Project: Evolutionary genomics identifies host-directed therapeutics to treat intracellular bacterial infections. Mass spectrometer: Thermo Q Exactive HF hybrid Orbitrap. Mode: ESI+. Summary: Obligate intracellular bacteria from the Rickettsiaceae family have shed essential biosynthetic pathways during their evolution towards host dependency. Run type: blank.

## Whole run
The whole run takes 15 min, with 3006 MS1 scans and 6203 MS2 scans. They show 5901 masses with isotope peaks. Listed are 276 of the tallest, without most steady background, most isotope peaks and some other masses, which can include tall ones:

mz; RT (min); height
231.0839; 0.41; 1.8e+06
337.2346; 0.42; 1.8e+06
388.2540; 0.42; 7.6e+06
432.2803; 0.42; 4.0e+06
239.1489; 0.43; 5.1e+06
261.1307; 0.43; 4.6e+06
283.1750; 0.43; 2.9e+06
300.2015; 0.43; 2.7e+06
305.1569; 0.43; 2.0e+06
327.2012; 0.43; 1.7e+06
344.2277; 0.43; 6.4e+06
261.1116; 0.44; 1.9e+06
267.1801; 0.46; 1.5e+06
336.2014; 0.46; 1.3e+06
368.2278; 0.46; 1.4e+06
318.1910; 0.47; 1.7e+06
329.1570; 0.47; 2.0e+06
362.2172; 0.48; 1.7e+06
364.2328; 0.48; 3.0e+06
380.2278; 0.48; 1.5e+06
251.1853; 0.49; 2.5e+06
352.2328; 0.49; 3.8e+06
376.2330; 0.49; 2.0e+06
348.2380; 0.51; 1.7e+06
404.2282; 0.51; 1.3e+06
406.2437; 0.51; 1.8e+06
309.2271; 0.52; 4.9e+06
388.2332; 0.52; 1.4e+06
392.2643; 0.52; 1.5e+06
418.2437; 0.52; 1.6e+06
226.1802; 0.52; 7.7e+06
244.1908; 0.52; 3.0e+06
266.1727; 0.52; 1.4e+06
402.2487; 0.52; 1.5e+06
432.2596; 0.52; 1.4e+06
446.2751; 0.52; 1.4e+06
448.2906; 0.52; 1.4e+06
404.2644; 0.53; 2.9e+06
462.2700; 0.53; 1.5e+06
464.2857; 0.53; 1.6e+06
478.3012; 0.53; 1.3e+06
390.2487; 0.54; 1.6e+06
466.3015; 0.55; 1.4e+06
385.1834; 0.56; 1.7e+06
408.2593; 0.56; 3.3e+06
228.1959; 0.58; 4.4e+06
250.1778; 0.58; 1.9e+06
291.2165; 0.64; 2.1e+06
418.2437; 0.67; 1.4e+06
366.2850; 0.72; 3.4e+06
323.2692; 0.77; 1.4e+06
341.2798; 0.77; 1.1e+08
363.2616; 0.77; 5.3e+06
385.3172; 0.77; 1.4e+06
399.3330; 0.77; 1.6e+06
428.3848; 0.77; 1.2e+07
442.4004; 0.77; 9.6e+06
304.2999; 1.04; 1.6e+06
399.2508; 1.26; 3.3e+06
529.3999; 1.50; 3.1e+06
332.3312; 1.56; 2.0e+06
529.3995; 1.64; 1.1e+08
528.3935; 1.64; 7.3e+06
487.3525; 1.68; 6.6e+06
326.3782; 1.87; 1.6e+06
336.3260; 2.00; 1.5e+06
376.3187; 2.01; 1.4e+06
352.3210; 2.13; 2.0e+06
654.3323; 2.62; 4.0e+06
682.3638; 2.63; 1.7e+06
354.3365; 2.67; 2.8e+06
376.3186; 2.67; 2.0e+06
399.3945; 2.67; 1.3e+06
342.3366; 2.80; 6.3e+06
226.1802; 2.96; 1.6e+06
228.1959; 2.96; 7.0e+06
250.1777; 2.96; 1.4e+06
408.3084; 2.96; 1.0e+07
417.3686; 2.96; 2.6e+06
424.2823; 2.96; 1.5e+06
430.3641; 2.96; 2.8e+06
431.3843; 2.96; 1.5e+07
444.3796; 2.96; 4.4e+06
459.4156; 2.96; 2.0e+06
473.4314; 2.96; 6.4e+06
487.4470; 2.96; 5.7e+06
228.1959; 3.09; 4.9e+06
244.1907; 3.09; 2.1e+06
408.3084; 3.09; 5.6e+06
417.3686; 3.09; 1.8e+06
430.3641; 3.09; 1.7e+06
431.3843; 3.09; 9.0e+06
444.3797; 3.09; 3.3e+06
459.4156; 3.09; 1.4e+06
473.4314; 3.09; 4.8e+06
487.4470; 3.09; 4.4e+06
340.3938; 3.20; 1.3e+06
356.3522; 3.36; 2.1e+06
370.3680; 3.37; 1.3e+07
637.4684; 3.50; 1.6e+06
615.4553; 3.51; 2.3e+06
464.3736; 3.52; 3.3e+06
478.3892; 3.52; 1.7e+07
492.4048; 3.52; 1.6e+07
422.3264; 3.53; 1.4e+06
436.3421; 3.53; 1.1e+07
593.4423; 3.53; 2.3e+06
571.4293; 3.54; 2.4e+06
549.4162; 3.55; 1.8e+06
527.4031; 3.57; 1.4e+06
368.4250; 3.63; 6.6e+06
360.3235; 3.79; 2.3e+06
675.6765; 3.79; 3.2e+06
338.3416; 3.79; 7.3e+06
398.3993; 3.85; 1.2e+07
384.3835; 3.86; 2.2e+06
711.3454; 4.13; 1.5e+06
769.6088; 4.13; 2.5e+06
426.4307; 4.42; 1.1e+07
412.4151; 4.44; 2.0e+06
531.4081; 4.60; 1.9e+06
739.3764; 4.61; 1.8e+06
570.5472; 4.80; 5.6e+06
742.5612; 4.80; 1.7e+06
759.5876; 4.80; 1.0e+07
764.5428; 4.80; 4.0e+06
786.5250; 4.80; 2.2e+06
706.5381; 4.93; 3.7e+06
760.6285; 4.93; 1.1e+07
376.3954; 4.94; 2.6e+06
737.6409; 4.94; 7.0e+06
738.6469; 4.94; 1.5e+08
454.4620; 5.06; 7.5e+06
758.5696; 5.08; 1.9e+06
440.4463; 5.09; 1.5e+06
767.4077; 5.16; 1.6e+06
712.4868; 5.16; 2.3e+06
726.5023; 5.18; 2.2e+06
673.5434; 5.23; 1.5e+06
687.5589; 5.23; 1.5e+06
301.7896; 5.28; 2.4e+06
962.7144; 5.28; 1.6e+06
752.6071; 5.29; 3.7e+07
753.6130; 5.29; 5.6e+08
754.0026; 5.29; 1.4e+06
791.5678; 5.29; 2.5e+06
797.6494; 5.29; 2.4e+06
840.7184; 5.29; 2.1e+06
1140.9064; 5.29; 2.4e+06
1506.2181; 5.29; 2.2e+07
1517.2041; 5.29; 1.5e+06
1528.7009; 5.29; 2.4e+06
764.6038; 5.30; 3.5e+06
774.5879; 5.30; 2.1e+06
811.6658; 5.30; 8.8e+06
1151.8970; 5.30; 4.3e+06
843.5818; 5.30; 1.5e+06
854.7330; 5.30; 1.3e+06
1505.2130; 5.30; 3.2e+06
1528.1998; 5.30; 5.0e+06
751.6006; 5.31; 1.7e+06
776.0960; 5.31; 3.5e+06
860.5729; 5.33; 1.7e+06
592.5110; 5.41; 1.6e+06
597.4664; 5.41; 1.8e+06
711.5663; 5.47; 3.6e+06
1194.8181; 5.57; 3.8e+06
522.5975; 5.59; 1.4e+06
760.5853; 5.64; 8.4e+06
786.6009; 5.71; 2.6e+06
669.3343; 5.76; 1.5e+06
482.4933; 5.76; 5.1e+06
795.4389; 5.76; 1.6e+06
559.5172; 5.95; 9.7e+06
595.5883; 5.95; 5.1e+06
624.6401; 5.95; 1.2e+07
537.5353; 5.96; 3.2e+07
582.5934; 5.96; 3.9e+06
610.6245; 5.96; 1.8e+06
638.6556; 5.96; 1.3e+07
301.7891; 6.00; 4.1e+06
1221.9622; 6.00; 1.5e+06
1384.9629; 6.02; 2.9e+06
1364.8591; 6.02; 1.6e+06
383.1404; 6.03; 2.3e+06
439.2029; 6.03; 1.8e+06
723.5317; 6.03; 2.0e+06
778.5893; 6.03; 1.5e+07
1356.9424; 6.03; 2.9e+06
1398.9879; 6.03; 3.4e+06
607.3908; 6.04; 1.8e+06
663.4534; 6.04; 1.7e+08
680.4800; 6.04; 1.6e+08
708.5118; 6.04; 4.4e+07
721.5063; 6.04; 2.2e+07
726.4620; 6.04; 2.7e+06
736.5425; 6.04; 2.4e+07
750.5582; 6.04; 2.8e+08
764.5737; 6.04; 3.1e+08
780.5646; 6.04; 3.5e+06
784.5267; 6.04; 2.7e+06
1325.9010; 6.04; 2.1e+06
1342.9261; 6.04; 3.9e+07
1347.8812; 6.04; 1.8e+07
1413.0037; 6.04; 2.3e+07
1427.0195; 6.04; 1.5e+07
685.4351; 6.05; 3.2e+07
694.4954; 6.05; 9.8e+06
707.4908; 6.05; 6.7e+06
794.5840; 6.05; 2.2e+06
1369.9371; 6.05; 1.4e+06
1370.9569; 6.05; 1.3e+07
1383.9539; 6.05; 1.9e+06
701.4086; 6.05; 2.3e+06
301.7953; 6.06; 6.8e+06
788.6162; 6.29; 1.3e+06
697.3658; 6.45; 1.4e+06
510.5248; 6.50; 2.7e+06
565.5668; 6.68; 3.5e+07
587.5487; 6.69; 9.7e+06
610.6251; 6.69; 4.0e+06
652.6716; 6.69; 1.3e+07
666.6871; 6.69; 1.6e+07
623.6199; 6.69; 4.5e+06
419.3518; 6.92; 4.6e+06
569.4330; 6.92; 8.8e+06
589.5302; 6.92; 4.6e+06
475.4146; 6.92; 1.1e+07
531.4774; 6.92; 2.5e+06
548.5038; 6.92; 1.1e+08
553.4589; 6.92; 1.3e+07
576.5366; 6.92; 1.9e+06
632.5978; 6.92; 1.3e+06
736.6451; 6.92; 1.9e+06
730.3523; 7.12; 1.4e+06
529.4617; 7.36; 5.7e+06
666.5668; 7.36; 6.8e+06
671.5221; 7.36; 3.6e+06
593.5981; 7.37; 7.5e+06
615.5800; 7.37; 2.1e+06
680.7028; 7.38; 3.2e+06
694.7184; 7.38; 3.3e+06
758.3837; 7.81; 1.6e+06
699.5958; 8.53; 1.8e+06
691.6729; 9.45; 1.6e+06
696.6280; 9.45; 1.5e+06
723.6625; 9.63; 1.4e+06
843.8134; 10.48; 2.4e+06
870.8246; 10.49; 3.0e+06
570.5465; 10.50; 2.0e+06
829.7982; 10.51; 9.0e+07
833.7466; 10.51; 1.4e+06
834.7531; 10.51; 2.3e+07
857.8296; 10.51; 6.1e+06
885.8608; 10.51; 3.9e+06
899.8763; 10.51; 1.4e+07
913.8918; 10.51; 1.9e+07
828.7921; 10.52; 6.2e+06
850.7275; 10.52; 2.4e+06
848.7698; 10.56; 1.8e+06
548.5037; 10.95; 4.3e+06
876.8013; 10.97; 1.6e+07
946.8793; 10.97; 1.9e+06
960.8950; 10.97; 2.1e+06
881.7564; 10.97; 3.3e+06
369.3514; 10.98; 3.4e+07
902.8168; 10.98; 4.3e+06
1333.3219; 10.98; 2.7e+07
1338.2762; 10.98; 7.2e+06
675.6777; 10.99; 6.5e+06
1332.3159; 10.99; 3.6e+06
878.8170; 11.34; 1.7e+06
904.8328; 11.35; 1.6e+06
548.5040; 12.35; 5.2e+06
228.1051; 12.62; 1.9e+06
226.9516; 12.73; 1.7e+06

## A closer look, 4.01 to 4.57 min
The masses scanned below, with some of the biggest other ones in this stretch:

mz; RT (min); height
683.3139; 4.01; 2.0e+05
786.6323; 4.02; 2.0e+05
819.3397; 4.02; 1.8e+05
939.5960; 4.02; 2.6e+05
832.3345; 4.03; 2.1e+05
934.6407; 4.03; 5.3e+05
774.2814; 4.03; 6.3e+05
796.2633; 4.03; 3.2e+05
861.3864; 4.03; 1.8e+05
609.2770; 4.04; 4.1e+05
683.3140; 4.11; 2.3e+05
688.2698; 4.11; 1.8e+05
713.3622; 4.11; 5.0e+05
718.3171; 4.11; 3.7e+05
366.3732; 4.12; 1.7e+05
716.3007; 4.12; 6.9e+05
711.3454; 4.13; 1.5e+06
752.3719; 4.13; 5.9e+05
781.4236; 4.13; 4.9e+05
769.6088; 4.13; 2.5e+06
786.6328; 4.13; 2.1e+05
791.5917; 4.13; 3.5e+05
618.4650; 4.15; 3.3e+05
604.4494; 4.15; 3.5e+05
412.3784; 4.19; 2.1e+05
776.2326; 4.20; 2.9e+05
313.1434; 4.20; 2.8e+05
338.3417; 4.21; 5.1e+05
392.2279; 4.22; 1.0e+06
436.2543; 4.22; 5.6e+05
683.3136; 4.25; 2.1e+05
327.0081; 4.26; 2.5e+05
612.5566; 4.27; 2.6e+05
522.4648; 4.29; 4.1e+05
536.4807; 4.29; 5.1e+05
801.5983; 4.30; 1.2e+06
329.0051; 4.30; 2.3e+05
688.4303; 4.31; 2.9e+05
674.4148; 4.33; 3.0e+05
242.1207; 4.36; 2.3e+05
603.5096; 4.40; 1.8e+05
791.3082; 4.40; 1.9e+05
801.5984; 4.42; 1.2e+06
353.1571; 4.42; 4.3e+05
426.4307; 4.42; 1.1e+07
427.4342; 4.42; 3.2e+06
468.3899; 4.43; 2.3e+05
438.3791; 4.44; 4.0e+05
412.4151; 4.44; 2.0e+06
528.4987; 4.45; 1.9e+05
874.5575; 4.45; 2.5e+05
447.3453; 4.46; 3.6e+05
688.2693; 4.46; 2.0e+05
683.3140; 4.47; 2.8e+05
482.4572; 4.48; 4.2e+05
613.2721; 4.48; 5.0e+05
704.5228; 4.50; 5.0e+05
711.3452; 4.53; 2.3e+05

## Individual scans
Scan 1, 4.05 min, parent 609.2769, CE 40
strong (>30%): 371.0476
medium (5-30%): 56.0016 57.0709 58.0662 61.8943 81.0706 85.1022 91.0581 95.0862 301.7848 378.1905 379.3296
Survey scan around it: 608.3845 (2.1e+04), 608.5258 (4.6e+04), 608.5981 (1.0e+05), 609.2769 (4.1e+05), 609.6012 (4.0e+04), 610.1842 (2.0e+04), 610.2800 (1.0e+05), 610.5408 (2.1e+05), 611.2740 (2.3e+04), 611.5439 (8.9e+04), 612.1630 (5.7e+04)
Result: Small ions: 95.0862 C7H11+, 81.0706 C6H9+.

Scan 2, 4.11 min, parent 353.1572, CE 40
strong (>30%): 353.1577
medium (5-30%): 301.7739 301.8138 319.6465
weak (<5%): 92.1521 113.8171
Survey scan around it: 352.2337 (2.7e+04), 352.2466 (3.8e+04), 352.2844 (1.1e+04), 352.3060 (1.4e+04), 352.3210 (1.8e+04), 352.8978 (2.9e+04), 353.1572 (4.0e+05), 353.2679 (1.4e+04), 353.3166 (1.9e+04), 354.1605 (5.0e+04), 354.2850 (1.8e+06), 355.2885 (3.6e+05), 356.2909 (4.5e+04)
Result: Ion formula C16H26NaO7+; adduct and structure open. This ion alone may not settle the call.

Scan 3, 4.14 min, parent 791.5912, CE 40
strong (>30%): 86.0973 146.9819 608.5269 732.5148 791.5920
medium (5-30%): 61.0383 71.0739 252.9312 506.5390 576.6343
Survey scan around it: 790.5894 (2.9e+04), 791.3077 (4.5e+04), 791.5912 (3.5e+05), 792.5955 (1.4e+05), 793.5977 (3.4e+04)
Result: Ion formula probably C42H84N2O9P+.

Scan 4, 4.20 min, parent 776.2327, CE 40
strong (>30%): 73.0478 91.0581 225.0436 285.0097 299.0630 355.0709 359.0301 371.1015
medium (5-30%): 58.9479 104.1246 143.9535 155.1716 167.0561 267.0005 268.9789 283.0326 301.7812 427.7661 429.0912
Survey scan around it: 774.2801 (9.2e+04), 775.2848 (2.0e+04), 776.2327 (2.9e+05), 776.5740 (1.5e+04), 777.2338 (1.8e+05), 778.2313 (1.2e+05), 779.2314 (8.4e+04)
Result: Likely siloxane background ion. Estimated probability 0.95.

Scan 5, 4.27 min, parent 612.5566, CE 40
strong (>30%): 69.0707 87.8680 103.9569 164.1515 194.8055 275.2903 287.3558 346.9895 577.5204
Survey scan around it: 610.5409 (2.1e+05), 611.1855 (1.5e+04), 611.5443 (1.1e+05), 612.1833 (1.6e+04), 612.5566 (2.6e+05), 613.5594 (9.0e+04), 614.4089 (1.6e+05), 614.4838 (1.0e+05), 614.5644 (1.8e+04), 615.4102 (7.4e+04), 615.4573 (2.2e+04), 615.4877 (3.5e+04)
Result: Ion formula probably C37H74NO5+. Much of the strong signal is not assigned to this ion.

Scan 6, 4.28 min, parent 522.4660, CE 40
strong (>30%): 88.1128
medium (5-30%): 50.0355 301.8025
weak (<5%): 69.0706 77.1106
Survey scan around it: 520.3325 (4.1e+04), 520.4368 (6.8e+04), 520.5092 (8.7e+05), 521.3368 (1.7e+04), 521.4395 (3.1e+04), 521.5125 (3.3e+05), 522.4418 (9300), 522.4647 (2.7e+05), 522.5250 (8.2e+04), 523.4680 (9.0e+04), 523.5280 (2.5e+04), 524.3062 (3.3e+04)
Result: Small ions: 88.1128 C5H14N+. Candidate ion formulas, none certain: C36H60NO+ 0.31.

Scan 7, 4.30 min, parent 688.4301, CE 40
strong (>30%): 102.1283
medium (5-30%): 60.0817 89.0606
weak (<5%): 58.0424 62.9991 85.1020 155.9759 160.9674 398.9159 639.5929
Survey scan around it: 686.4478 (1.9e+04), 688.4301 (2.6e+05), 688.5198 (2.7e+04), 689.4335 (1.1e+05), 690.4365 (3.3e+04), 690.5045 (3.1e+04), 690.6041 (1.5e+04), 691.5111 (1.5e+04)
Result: Small ions: 102.1283 C6H16N+, 89.0606 C4H9O2+. Candidate ion formulas, none certain: C32H66NO12S+ 0.28.

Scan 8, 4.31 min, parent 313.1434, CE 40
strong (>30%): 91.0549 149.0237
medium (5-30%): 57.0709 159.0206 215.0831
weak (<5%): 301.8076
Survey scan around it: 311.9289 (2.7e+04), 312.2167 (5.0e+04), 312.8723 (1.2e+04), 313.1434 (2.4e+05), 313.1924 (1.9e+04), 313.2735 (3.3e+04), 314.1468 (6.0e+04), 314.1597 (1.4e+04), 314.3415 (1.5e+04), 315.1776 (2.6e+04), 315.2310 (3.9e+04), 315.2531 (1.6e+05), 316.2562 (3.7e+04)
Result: Likely Benzyl butyl phthalate, CCCCOC(=O)c1ccccc1C(=O)OCc1ccccc1 or a close isomer (C19H20O4, [M+H]+). Estimated probability 0.82.
Peaks:
m/z 57.0709 C4H9+
m/z 91.0549 C7H7+
m/z 149.0237 C8H5O3+ loss of C11H16O

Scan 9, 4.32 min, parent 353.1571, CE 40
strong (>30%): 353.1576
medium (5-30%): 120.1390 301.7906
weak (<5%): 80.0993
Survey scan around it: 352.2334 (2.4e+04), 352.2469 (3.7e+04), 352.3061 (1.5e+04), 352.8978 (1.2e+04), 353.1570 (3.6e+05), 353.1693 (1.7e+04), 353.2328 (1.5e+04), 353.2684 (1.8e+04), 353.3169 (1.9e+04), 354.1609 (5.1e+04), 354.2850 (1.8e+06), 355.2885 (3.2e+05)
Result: Ion formula C16H26NaO7+; adduct and structure open. This ion alone may not settle the call.

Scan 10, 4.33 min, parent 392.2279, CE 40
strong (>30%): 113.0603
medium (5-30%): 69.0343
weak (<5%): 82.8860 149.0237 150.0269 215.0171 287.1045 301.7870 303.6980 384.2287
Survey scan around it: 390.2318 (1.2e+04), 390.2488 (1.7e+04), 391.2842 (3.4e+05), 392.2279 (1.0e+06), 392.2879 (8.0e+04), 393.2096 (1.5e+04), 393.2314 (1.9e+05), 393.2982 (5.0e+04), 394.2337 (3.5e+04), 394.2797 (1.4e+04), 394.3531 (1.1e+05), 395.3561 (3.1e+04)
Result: [M+NH4]+ of C18H30O8; a weak lead is C=C(C)C(=O)OCCOCCOCCOCCOCCOC(=O)C(=C)C or something close to it. Estimated probability 0.52.
Peaks:
m/z 69.0343 C4H5O+
m/z 113.0603 C6H9O2+
Structure candidates for C18H30O8 [M+NH4]+, most likely first:
C=C(C)C(=O)OCCOCCOCCOCCOCCOC(=O)C(=C)C 37%
none of these 63%

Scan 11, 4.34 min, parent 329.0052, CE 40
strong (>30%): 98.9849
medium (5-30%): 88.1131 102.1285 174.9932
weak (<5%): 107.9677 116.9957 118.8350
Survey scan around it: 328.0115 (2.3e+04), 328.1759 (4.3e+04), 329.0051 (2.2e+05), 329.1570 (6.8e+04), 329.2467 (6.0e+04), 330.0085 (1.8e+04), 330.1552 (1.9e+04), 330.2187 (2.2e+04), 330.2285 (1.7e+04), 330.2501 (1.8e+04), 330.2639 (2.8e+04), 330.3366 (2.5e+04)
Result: Ion formula probably C9H19Cl3O4P+. What was isolated is the M+2 isotope of that ion.

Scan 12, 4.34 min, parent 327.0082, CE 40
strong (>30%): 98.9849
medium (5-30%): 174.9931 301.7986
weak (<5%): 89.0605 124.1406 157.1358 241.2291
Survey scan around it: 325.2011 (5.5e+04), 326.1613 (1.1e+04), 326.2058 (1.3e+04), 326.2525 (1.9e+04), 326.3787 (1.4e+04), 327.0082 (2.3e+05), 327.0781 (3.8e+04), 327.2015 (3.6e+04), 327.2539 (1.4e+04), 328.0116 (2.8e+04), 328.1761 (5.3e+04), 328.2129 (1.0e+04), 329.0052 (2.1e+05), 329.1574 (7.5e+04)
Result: Ion formula C9H19Cl3O4P+; adduct and structure open.

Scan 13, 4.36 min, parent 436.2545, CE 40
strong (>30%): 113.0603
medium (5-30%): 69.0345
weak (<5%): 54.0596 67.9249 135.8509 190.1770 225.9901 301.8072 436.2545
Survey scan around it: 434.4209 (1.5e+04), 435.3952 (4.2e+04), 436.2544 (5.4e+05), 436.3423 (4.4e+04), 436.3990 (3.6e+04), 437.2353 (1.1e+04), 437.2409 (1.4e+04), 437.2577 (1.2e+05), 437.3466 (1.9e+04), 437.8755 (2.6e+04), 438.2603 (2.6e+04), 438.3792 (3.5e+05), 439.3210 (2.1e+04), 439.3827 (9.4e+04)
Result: Tentatively C=C(C)C(=O)OCCOCCOCCOCCOCCOCCOC(=O)C(=C)C (C20H34O9, [M+NH4]+). Estimated probability 0.68.
Peaks:
m/z 69.0345 C4H5O+
m/z 113.0603 C6H9O2+
m/z 436.2545 C20H38NO9+ (precursor)
Structure candidates for C20H34O9 [M+NH4]+, most likely first:
C=C(C)C(=O)OCCOCCOCCOCCOCCOCCOC(=O)C(=C)C 68%
none of these 32%

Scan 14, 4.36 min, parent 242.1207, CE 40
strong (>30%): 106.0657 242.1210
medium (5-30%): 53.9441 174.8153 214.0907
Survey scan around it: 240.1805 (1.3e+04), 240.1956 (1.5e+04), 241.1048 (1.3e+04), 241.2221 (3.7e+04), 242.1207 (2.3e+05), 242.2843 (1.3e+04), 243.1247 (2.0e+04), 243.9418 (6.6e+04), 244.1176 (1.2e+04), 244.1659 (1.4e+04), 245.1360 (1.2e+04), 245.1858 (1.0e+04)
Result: Ion formula probably C12H20NO2S+. Estimated probability 0.65. Class: Benzene and substituted derivatives.
Peaks:
m/z 106.0657 C7H8N+ loss of C5H12O2S
m/z 214.0907 C10H16NO2S+ loss of C2H4
m/z 242.1210 C12H20NO2S+ (precursor)

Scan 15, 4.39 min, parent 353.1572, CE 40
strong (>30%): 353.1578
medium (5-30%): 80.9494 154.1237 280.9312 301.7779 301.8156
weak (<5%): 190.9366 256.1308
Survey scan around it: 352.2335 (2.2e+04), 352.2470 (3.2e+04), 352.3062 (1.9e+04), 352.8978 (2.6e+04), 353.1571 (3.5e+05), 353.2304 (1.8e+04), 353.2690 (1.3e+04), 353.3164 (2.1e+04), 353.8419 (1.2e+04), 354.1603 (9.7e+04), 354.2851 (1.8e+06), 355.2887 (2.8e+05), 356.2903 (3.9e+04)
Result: Ion formula C16H26NaO7+; adduct and structure open. This ion alone may not settle the call.

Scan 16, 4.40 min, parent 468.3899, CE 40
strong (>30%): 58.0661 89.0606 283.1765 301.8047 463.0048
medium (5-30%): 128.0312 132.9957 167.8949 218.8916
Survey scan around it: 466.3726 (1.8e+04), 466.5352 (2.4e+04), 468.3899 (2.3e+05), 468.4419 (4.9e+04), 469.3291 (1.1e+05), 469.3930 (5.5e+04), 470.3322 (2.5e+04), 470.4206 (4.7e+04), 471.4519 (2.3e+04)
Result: Ion formula probably C24H54NO7+. Estimated probability 0.50.
Peaks:
m/z 283.1765 C12H27O7+ loss of C12H27N

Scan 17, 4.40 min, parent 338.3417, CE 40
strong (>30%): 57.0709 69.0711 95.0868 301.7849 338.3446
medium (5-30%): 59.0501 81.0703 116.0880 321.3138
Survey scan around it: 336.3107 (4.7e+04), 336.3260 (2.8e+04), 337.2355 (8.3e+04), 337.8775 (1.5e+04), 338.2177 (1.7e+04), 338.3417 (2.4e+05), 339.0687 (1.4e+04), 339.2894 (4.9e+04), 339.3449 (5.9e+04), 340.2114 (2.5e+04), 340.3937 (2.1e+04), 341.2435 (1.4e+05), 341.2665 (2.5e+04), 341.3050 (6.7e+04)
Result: Ion formula probably C22H44NO+. Estimated probability 0.87.
Peaks:
m/z 57.0709 C4H9+
m/z 59.0501 C3H7O+
m/z 69.0711 C5H9+
m/z 81.0703 C6H9+
m/z 95.0868 C7H11+
m/z 338.3446 C22H44NO+ (precursor)

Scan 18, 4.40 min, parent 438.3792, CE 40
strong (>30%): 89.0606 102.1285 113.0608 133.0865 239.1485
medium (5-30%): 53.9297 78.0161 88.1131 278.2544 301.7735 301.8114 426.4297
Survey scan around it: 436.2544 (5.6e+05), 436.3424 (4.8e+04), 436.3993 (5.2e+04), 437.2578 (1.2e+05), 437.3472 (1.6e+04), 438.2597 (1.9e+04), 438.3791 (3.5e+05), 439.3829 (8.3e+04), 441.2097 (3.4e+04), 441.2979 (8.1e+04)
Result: Ion formula C23H52NO6+; adduct and structure open. Estimated probability 0.94. Class: Organooxygen compounds. This scan alone may not settle the call.
Peaks:
m/z 113.0608 C6H9O2+

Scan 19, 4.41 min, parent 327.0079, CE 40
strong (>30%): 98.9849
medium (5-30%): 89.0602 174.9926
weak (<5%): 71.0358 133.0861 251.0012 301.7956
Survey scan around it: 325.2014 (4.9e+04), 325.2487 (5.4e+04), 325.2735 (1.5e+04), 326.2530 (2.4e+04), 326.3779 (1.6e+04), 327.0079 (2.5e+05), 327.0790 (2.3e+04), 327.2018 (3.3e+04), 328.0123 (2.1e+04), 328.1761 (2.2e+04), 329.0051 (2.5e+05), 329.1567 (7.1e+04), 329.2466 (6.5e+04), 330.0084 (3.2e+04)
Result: Ion formula probably C9H19Cl3O4P+. Estimated probability 0.80.
Structure candidates for C9H18Cl3O4P [M+H]+, most likely first:
Tris(2-chloropropyl) phosphate, CC(Cl)COP(=O)(OCC(C)Cl)OCC(C)Cl 19%
Tris(1-chloro-2-propyl)phosphate, CC(CCl)OP(=O)(OC(C)CCl)OC(C)CCl 17%
bis(1-chloropropan-2-yl) 2-chloropropyl phosphate, CC(Cl)COP(=O)(OC(C)CCl)OC(C)CCl 6%
1-chloropropan-2-yl bis(2-chloropropyl) phosphate, CC(Cl)COP(=O)(OCC(C)Cl)OC(C)CCl 4%
Tris(3-chloropropyl) phosphate, O=P(OCCCCl)(OCCCCl)OCCCCl 4%
none of these 50%

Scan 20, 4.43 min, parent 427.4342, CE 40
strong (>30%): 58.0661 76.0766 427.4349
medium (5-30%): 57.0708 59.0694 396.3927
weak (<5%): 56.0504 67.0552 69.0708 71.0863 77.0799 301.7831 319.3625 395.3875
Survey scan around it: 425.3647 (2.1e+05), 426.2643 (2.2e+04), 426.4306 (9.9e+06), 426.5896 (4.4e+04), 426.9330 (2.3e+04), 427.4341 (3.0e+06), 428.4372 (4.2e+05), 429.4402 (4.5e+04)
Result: Ion C27H56NO2+, likely [M+H]+ of C27H55NO2; structure open. Estimated probability 0.92. Class: Fatty Acyls. What was isolated is the M+1 isotope of that ion.

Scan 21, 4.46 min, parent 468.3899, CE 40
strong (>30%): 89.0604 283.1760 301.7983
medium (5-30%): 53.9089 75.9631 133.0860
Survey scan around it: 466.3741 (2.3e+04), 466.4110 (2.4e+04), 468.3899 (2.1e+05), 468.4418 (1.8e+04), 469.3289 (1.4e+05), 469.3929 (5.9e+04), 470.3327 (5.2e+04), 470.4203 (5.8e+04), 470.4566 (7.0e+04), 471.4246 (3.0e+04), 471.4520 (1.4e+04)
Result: Ion C24H54NO7+, likely [M+NH4]+ of C24H50O7; structure open. Estimated probability 0.74. Class: Organooxygen compounds.
Peaks:
m/z 283.1760 C12H27O7+ loss of C12H27N
Structure candidates for C24H50O7 [M+NH4]+, most likely first:
Hexaethylene glycol monododecyl ether, CCCCCCCCCCCCOCCOCCOCCOCCOCCOCCO 14%
CCCCCCCCCCC(C)OCCOCCOCCOCCOCCOCCO (in silico) 10%
CC(C)CC(C)CC(CC(C)C)OCCOCCOCCOCCOCCOCCO 5%
none of these 71%

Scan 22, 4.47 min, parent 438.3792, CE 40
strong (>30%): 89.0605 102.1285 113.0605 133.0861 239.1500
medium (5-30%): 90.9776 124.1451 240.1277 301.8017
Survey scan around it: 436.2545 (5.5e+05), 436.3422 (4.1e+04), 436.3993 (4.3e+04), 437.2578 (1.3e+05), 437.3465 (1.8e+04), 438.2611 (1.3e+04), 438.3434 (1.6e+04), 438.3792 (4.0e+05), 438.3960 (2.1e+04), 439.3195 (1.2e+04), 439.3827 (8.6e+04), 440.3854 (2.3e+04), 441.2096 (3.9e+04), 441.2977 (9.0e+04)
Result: Ion formula probably C23H52NO6+. Estimated probability 0.75.
Peaks:
m/z 113.0605 C6H9O2+
m/z 239.1500 C10H23O6+ loss of C13H29N

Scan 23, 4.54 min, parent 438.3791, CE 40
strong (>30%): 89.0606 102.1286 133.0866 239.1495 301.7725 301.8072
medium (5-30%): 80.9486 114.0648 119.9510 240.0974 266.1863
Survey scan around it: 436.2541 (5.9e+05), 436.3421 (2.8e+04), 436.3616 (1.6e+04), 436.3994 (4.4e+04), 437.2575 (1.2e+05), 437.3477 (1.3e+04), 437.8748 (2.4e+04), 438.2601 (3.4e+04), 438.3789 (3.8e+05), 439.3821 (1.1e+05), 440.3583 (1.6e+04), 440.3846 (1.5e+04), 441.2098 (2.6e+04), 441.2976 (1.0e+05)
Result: Ion formula probably C23H52NO6+. Estimated probability 0.75. Class: Organooxygen compounds.
Peaks:
m/z 239.1495 C10H23O6+ loss of C13H29N

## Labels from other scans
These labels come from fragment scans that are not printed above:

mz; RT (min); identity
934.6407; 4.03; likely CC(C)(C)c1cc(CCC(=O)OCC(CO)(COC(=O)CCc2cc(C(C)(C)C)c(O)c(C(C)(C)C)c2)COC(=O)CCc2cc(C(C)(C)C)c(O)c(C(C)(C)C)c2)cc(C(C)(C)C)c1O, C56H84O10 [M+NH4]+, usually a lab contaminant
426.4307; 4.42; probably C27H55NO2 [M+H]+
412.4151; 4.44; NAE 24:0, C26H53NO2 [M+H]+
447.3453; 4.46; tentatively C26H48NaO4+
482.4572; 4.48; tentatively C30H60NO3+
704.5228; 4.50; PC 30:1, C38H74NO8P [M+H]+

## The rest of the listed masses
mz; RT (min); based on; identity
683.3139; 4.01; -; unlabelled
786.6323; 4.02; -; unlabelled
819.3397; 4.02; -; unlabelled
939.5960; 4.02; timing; probably [M+Na]+ of the molecule that gives 934.6407 (C56H84O10), usually a lab contaminant
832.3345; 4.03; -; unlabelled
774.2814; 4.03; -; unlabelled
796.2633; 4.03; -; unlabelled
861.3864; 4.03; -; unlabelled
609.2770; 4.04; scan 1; unlabelled
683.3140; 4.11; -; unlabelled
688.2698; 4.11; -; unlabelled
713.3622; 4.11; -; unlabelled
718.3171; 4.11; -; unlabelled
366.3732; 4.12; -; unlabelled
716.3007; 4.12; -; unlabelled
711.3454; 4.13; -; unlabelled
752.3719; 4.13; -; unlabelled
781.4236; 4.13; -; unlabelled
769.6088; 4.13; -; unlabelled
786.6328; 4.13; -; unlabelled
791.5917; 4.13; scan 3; tentatively C42H84N2O9P+
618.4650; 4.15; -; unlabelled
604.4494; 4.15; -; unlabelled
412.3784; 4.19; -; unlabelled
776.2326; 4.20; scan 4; probably a siloxane background ion
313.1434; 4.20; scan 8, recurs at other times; likely Benzyl butyl phthalate or an isomer, C19H20O4 [M+H]+, usually a lab contaminant (perhaps background, or a peak's tail)
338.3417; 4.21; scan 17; tentatively C22H44NO+
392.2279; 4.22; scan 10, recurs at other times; tentatively C=C(C)C(=O)OCCOCCOCCOCCOCCOC(=O)C(=C)C or an isomer, C18H30O8 [M+NH4]+, usually a lab contaminant (perhaps background, or a peak's tail)
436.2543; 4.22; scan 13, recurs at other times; tentatively C=C(C)C(=O)OCCOCCOCCOCCOCCOCCOC(=O)C(=C)C, C20H34O9 [M+NH4]+, usually a lab contaminant (perhaps background, or a peak's tail)
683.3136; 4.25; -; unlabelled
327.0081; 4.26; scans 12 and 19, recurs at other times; probably C9H19Cl3O4P+ (perhaps background, or a peak's tail)
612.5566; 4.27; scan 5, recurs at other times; tentatively C37H74NO5+ (the spectrum may be mixed) (perhaps background, or a peak's tail)
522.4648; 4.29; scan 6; unlabelled
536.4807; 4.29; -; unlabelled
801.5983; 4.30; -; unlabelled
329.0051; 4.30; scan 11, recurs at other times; perhaps an isotope peak of C9H19Cl3O4P+ (perhaps background, or a peak's tail)
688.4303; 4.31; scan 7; unlabelled
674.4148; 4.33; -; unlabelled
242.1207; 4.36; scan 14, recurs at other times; tentatively C12H20NO2S+ (perhaps background, or a peak's tail)
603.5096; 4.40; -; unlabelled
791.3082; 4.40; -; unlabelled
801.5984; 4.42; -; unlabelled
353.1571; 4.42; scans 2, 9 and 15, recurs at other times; probably C16H26NaO7+ (perhaps background, or a peak's tail)
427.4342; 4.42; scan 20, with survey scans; probably an isotope peak of 426.4307
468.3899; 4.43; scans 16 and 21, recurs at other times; probably C24H50O7 [M+NH4]+ (perhaps background, or a peak's tail)
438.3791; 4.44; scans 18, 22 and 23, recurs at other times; probably C23H52NO6+ (perhaps background, or a peak's tail)
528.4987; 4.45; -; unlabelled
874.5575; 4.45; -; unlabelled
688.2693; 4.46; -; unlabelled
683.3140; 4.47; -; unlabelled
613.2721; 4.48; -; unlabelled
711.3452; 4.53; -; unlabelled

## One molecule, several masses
- At 4.03 min, 2 masses probably come from one molecule, likely CC(C)(C)c1cc(CCC(=O)OCC(CO)(COC(=O)CCc2cc(C(C)(C)C)c(O)c(C(C)(C)C)c2)COC(=O)CCc2cc(C(C)(C)C)c(O)c(C(C)(C)C)c2)cc(C(C)(C)C)c1O (C56H84O10), usually a lab contaminant: 934.6407 [M+NH4]+ and 939.5960 [M+Na]+.